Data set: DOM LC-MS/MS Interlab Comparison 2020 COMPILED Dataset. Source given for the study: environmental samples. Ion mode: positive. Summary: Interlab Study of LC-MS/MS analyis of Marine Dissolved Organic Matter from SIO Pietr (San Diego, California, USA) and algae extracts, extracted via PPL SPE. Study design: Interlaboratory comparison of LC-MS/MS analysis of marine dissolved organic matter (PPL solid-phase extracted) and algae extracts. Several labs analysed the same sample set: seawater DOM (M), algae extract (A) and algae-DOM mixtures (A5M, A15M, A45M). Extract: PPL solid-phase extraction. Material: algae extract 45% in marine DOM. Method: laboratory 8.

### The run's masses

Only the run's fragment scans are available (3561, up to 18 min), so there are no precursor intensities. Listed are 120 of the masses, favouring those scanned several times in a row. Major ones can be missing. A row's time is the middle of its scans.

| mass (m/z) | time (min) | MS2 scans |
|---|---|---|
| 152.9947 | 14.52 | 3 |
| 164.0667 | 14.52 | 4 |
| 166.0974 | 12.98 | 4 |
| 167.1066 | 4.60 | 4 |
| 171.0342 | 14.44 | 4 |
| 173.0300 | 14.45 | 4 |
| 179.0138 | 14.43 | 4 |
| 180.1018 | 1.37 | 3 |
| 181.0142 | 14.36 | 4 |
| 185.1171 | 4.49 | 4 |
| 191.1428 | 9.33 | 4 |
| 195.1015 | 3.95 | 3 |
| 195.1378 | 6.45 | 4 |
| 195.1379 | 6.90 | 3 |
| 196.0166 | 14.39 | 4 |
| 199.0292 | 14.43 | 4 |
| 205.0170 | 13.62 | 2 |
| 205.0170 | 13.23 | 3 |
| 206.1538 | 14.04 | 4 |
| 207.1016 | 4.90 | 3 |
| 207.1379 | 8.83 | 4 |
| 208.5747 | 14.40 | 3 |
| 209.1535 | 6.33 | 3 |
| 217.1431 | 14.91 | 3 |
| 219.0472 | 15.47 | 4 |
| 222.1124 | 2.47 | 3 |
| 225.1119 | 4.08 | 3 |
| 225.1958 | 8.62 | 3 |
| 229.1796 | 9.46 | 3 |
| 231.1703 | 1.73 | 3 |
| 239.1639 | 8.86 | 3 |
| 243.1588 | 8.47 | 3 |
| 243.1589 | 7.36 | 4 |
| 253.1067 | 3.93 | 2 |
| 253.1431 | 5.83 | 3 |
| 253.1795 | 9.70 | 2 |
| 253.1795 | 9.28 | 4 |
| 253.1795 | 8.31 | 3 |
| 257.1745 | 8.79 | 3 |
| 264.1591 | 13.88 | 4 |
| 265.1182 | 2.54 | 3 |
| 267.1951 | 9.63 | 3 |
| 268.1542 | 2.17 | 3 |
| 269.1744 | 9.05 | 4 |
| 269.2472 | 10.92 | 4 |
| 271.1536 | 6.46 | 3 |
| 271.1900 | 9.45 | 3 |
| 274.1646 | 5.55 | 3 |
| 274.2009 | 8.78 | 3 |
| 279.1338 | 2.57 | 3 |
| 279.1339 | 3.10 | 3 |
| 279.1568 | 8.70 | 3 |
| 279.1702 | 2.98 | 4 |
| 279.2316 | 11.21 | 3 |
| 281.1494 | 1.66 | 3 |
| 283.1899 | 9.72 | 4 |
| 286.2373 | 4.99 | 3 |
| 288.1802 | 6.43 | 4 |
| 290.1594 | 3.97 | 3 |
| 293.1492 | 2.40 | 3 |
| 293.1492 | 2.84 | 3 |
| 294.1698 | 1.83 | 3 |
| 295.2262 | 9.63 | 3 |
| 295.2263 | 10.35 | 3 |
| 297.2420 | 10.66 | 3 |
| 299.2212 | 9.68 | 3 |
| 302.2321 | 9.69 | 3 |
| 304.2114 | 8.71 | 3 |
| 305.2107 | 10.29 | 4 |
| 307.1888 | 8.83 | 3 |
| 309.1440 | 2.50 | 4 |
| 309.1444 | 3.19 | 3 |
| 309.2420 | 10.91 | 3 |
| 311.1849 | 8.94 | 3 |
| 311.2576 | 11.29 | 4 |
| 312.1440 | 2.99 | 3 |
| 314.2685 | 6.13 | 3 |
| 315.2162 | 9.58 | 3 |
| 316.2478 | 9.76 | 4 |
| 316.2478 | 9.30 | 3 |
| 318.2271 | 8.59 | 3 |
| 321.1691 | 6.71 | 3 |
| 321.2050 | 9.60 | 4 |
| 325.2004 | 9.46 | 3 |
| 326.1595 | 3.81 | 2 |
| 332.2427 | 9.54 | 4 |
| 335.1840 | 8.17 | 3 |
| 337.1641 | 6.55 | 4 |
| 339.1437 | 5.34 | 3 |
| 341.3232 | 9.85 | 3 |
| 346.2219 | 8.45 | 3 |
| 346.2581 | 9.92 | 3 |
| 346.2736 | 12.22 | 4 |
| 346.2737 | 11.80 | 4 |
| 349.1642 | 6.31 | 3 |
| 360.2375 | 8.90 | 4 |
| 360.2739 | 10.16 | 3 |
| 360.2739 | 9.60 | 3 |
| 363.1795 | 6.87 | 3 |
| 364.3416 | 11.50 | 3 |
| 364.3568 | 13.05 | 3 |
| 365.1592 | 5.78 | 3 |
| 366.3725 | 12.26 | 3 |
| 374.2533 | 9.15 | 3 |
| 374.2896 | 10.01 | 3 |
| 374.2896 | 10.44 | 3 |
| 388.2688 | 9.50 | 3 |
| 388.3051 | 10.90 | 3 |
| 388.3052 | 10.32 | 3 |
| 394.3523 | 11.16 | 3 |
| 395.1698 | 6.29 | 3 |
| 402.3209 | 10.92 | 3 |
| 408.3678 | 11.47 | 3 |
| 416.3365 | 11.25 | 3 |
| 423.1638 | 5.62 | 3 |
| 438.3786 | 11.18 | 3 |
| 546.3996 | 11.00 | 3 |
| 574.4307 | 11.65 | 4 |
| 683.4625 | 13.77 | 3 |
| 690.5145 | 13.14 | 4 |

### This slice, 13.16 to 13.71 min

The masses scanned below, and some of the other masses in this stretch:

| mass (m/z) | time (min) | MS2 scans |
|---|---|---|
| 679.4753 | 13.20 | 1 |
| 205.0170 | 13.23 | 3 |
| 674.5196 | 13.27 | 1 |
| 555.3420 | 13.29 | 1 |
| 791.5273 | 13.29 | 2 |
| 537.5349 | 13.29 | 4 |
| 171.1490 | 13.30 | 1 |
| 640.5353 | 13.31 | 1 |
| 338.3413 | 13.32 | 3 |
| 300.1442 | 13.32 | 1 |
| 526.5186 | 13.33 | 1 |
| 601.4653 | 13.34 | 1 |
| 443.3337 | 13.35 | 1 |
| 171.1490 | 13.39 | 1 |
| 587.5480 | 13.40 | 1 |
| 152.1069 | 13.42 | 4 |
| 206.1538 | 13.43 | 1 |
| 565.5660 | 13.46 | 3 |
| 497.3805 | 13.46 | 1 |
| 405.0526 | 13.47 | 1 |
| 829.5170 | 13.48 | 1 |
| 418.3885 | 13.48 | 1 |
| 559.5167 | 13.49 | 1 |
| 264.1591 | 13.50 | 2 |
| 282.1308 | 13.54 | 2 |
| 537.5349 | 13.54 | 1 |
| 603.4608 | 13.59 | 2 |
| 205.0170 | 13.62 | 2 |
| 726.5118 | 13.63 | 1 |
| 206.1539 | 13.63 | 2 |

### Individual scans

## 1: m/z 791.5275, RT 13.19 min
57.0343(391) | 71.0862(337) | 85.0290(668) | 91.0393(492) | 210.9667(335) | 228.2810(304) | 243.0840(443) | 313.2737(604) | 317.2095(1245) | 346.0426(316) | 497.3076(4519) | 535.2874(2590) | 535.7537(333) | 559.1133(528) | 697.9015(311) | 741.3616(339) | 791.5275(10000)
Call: Ion formula probably C43H76NaO11+.
Peaks:
791.5275 C43H76NaO11+ (precursor)
535.2874 C27H44NaO9+
317.2095 C18H30NaO3+
313.2737 C19H37O3+
243.0840 C9H16NaO6+
91.0393 C3H7O3+
85.0290 C4H5O2+
71.0862 C5H11+
57.0343 C3H5O+

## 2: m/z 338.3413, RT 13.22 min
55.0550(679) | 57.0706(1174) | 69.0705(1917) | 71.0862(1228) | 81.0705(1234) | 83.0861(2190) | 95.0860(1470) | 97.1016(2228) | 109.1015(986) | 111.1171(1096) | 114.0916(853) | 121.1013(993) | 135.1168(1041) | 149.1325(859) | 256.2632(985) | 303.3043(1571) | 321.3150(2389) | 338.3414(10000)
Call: C22H44NO+; most likely C22H43NO as [M+H]+. No structure assigned.
Peaks:
338.3414 C22H44NO+ (precursor)
321.3150 C22H41O+ loss of NH3
303.3043 C22H39+ loss of H2O + NH3
256.2632 C16H34NO+ loss of C6H10
149.1325 C11H17+
135.1168 C10H15+
121.1013 C9H13+
114.0916 C6H12NO+
111.1171 C8H15+
109.1015 C8H13+
97.1016 C7H13+
95.0860 C7H11+
83.0861 C6H11+
81.0705 C6H9+
71.0862 C5H11+
69.0705 C5H9+
57.0706 C4H9+
55.0550 C4H7+

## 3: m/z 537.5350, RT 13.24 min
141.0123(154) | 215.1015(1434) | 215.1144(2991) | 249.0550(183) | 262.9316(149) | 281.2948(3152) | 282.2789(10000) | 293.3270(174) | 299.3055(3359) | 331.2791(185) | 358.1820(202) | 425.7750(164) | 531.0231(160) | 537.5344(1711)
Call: [M+H]+ of C34H68N2O2; probably N-[2-(hexadecanoylamino)ethyl]hexadecanamide, CCCCCCCCCCCCCCCC(=O)NCCNC(=O)CCCCCCCCCCCCCCC or a near isomer. Class: Fatty Acyls.
Peaks:
537.5344 C34H69N2O2+ (precursor)
299.3055 C18H39N2O+
282.2789 C18H36NO+
281.2948 C18H37N2+

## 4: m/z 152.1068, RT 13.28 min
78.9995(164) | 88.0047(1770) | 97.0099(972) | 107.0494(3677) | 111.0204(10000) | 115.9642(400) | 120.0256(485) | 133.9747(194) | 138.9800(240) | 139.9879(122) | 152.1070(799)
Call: Ion formula probably C9H14NO+. Some main peaks are unassigned, so the spectrum may be mixed.

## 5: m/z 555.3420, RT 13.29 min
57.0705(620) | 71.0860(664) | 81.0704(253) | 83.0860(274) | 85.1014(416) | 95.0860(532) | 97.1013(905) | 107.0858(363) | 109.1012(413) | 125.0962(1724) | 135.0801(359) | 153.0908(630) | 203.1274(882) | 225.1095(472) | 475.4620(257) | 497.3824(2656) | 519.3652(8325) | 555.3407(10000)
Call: Small ions: 125.0962 C8H13O+, 97.1013 C7H13+, 95.0860 C7H11+, 71.0860 C5H11+. No formula scored well. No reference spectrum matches.

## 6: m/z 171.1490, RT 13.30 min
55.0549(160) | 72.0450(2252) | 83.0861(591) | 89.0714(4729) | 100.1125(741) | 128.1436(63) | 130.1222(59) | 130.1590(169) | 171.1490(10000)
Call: C9H19N2O+; most likely C9H18N2O as [M+H]+. No structure assigned.
Chance of each structure for C9H18N2O [M+H]+:
3-Cyclohexyl-1,1-dimethylurea, CN(C)C(=O)NC1CCCCC1 (28%)
not listed (72%)
Peaks:
171.1490 C9H19N2O+ (precursor)
100.1125 C6H14N+ loss of C3H5NO
89.0714 C3H9N2O+ loss of C6H10
83.0861 C6H11+ loss of C3H8N2O
72.0450 C3H6NO+ loss of C6H13N

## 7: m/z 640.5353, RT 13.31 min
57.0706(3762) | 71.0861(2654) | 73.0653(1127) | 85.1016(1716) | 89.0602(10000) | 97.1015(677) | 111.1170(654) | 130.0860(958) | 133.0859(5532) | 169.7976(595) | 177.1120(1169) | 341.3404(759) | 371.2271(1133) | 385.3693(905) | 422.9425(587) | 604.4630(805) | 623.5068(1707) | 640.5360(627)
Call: [M+NH4]+ of C34H70O9; a weak lead is CCCCCCCCCCCCCCCCCCOCCOCCOCCOCCOCCOCCOCCOCCO or something close to it. Class: Organooxygen compounds.
Peaks:
640.5360 C34H74NO9+ (precursor)
371.2271 C16H35O9+
111.1170 C8H15+
97.1015 C7H13+
85.1016 C6H13+
73.0653 C4H9O+
71.0861 C5H11+
57.0706 C4H9+

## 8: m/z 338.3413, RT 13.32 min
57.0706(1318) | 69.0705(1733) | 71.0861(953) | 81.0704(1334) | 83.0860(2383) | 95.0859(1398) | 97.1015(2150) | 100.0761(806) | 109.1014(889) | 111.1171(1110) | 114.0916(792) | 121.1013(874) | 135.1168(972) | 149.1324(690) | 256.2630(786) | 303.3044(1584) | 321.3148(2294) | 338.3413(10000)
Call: C22H44NO+; most likely C22H43NO as [M+H]+. No structure assigned. Class: Fatty Acyls.
Peaks:
338.3413 C22H44NO+ (precursor)
321.3148 C22H41O+ loss of NH3
303.3044 C22H39+ loss of H2O + NH3
256.2630 C16H34NO+ loss of C6H10
149.1324 C11H17+
135.1168 C10H15+
121.1013 C9H13+
114.0916 C6H12NO+
111.1171 C8H15+
109.1014 C8H13+
100.0761 C5H10NO+
97.1015 C7H13+
95.0859 C7H11+
83.0860 C6H11+
81.0704 C6H9+
71.0861 C5H11+
69.0705 C5H9+
57.0706 C4H9+

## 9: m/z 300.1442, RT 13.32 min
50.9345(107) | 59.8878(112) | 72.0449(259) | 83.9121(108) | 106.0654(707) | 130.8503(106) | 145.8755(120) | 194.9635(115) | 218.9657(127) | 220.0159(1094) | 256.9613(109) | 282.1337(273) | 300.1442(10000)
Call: Precursor loses H2O to 282.1337. Small ions: 106.0654 C7H8N+, 72.0449 C3H6NO+. No formula scored well. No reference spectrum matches.

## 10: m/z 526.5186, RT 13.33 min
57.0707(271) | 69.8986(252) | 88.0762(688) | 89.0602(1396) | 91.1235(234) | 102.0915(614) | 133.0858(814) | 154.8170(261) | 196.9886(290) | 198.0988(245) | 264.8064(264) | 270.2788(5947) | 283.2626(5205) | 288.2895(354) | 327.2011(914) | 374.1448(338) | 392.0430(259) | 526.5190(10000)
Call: Ion formula probably C33H68NO3+.
Peaks:
526.5190 C33H68NO3+ (precursor)
288.2895 C17H38NO2+
283.2626 C18H35O2+
270.2788 C17H36NO+
102.0915 C5H12NO+
88.0762 C4H10NO+
57.0707 C4H9+

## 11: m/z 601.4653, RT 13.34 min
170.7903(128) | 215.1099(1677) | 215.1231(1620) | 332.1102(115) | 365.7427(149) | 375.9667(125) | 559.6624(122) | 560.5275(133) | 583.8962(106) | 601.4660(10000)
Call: Ion formula C32H66NaO8+; adduct and structure open. Another ion of the same compound would help confirm this.

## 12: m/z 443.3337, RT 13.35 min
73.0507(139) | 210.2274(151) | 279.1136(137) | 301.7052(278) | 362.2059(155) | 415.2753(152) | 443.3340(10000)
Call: Ion formula probably C23H48NaO6+. Another ion of the same compound would help confirm this.

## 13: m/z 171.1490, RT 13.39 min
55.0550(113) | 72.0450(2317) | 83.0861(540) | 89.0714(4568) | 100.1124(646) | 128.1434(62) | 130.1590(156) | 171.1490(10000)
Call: C9H19N2O+; most likely C9H18N2O as [M+H]+. No structure assigned.
Chance of each structure for C9H18N2O [M+H]+:
3-Cyclohexyl-1,1-dimethylurea, CN(C)C(=O)NC1CCCCC1 (28%)
not listed (72%)
Peaks:
171.1490 C9H19N2O+ (precursor)
100.1124 C6H14N+ loss of C3H5NO
89.0714 C3H9N2O+ loss of C6H10
83.0861 C6H11+ loss of C3H8N2O
72.0450 C3H6NO+ loss of C6H13N

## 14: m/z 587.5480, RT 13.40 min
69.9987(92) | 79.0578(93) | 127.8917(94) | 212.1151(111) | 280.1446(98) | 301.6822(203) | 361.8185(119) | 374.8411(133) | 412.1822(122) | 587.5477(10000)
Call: Ion formula C36H72N2NaO2+; adduct and structure open. Another ion of the same compound would help confirm this.

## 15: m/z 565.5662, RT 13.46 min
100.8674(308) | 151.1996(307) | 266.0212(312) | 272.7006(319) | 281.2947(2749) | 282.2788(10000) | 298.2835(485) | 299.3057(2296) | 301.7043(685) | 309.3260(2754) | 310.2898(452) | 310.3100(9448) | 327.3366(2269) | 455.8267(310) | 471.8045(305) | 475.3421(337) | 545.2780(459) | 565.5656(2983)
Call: [M+H]+ of C36H72N2O2; probably N-[2-(hexadecanoylamino)ethyl]octadecanamide, CCCCCCCCCCCCCCCCCC(=O)NCCNC(=O)CCCCCCCCCCCCCCC or a near isomer.
Peaks:
565.5656 C36H73N2O2+ (precursor)
327.3366 C20H43N2O+
310.3100 C20H40NO+
309.3260 C20H41N2+
299.3057 C18H39N2O+
282.2788 C18H36NO+
281.2947 C18H37N2+

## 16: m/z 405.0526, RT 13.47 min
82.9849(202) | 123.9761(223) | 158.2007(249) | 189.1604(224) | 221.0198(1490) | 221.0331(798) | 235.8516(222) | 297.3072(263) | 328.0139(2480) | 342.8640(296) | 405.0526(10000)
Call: Likely inorganic or metal-containing ion. A better scan would help confirm this.

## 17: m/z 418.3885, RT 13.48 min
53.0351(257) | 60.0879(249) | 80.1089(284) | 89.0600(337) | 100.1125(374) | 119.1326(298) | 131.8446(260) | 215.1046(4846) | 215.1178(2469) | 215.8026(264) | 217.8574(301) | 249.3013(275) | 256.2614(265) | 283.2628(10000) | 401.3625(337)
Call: Ion formula probably C24H52NO4+. Another ion of the same compound would help confirm this. Some main peaks are unassigned, so the spectrum may be mixed.

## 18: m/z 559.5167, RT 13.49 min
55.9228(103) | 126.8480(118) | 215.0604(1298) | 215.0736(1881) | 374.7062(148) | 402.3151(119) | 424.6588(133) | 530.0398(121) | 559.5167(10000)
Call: Ion formula C34H68N2NaO2+; adduct and structure open. Another ion of the same compound would help confirm this.

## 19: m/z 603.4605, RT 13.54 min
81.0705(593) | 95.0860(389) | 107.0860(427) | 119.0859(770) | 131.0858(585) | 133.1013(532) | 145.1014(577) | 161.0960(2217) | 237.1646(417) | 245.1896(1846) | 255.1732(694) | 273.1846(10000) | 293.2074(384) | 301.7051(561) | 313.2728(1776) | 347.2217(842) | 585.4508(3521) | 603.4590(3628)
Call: Ion formula probably C37H63O6+.
Peaks:
603.4590 C37H63O6+ (precursor)
585.4508 C37H61O5+ loss of H2O
347.2217 C21H31O4+
273.1846 C18H25O2+
245.1896 C17H25O+
237.1646 C18H21+
161.0960 C11H13O+
145.1014 C11H13+
133.1013 C10H13+
131.0858 C10H11+
119.0859 C9H11+
107.0860 C8H11+
81.0705 C6H9+

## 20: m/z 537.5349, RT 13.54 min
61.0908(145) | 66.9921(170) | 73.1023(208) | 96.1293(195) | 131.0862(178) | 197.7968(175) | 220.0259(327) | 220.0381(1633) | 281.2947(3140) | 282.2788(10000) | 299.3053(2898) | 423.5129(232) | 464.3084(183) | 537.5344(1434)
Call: [M+H]+ of C34H68N2O2; probably N-[2-(hexadecanoylamino)ethyl]hexadecanamide, CCCCCCCCCCCCCCCC(=O)NCCNC(=O)CCCCCCCCCCCCCCC or a near isomer.
Peaks:
537.5344 C34H69N2O2+ (precursor)
299.3053 C18H39N2O+
282.2788 C18H36NO+
281.2947 C18H37N2+

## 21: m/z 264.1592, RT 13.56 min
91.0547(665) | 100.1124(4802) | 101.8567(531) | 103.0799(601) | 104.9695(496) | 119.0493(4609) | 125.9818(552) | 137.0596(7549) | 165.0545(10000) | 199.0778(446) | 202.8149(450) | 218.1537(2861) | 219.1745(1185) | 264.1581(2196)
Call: C15H22NO3+; most likely C15H21NO3 as [M+H]+. No structure assigned. Class: Carboxylic acids and derivatives.
Chance of each structure for C15H21NO3 [M+H]+:
2-(cyclohexylamino)-2-(4-hydroxyphenyl)propanoic acid, CC(NC1CCCCC1)(C(=O)O)c1ccc(O)cc1 (21%)
not listed (79%)
Peaks:
264.1581 C15H22NO3+ (precursor)
218.1537 C14H20NO+ loss of CH2O2
165.0545 C9H9O3+ loss of C6H13N
137.0596 C8H9O2+
119.0493 C8H7O+
100.1124 C6H14N+
91.0547 C7H7+

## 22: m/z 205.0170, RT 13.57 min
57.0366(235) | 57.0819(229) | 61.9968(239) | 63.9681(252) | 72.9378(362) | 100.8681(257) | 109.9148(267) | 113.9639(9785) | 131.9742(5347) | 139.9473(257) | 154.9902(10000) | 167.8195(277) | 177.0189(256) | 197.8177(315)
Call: Likely iron adduct ion: FeC7H9N4+.

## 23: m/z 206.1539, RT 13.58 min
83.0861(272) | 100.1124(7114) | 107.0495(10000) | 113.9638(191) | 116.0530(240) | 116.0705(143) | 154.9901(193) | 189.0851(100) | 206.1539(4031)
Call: C13H20NO+; most likely C13H19NO as [M+H]+. No structure assigned.
Chance of each structure for C13H19NO [M+H]+:
2-[(cyclohexylamino)methyl]phenol, Oc1ccccc1CNC1CCCCC1 (46%)
not listed (54%)
Peaks:
206.1539 C13H20NO+ (precursor)
107.0495 C7H7O+ loss of C6H13N
100.1124 C6H14N+

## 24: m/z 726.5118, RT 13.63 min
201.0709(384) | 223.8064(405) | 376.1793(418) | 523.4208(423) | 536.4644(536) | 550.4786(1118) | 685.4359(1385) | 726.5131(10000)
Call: Ion formula probably C38H73NNaO10+. A better scan would help confirm this.

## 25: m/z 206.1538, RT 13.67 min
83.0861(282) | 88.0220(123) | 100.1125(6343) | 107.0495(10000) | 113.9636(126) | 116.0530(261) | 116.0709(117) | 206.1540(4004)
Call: C13H20NO+; most likely C13H19NO as [M+H]+. No structure assigned. Class: Phenols.
Chance of each structure for C13H19NO [M+H]+:
2-[(cyclohexylamino)methyl]phenol, Oc1ccccc1CNC1CCCCC1 (46%)
not listed (54%)
Peaks:
206.1540 C13H20NO+ (precursor)
107.0495 C7H7O+ loss of C6H13N
100.1125 C6H14N+

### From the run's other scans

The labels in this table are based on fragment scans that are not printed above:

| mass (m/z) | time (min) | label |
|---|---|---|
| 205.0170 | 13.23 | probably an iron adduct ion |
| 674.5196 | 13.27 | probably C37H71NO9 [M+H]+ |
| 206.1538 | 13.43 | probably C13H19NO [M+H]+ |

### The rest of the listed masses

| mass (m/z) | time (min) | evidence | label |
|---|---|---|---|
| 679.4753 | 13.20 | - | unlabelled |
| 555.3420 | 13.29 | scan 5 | unlabelled |
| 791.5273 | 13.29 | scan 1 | tentatively C43H76NaO11+ |
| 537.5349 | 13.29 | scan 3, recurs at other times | likely N-[2-(hexadecanoylamino)ethyl]hexadecanamide or an isomer, C34H68N2O2 [M+H]+, usually a lab contaminant (perhaps background, or a peak's tail) |
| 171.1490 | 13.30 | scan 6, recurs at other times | probably C9H18N2O [M+H]+ (perhaps background, or a peak's tail) |
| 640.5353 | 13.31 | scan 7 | tentatively CCCCCCCCCCCCCCCCCCOCCOCCOCCOCCOCCOCCOCCOCCO or an isomer, C34H70O9 [M+NH4]+, usually a lab contaminant |
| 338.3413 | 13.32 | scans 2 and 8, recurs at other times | probably C22H43NO [M+H]+ (perhaps background, or a peak's tail) |
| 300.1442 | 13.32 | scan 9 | unlabelled |
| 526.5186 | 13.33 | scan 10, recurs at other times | tentatively C33H68NO3+ (perhaps background, or a peak's tail) |
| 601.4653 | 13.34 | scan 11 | probably C32H66NaO8+ |
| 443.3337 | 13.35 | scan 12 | tentatively C23H48NaO6+ |
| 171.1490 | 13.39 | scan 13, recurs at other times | probably C9H18N2O [M+H]+ (perhaps background, or a peak's tail) |
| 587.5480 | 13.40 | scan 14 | probably C36H72N2NaO2+ |
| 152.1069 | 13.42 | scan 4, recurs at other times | tentatively C9H14NO+ (the spectrum may be mixed) (perhaps background, or a peak's tail) |
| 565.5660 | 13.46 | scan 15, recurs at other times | likely N-[2-(hexadecanoylamino)ethyl]octadecanamide or an isomer, C36H72N2O2 [M+H]+, usually a lab contaminant (perhaps background, or a peak's tail) |
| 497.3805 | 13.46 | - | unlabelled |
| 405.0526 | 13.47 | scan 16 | probably an inorganic or metal-containing ion |
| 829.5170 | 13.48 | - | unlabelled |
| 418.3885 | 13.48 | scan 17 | tentatively C24H52NO4+ (the spectrum may be mixed) |
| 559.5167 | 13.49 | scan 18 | probably C34H68N2NaO2+ |
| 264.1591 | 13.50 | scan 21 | probably C15H21NO3 [M+H]+ |
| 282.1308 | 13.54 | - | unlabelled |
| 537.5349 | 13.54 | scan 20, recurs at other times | likely N-[2-(hexadecanoylamino)ethyl]hexadecanamide or an isomer, C34H68N2O2 [M+H]+, usually a lab contaminant (perhaps background, or a peak's tail) |
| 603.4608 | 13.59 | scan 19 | tentatively C37H63O6+ |
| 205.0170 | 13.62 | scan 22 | probably an iron adduct ion |
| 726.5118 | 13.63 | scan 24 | tentatively C38H73NNaO10+ |
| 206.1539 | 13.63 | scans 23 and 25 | probably C13H19NO [M+H]+ |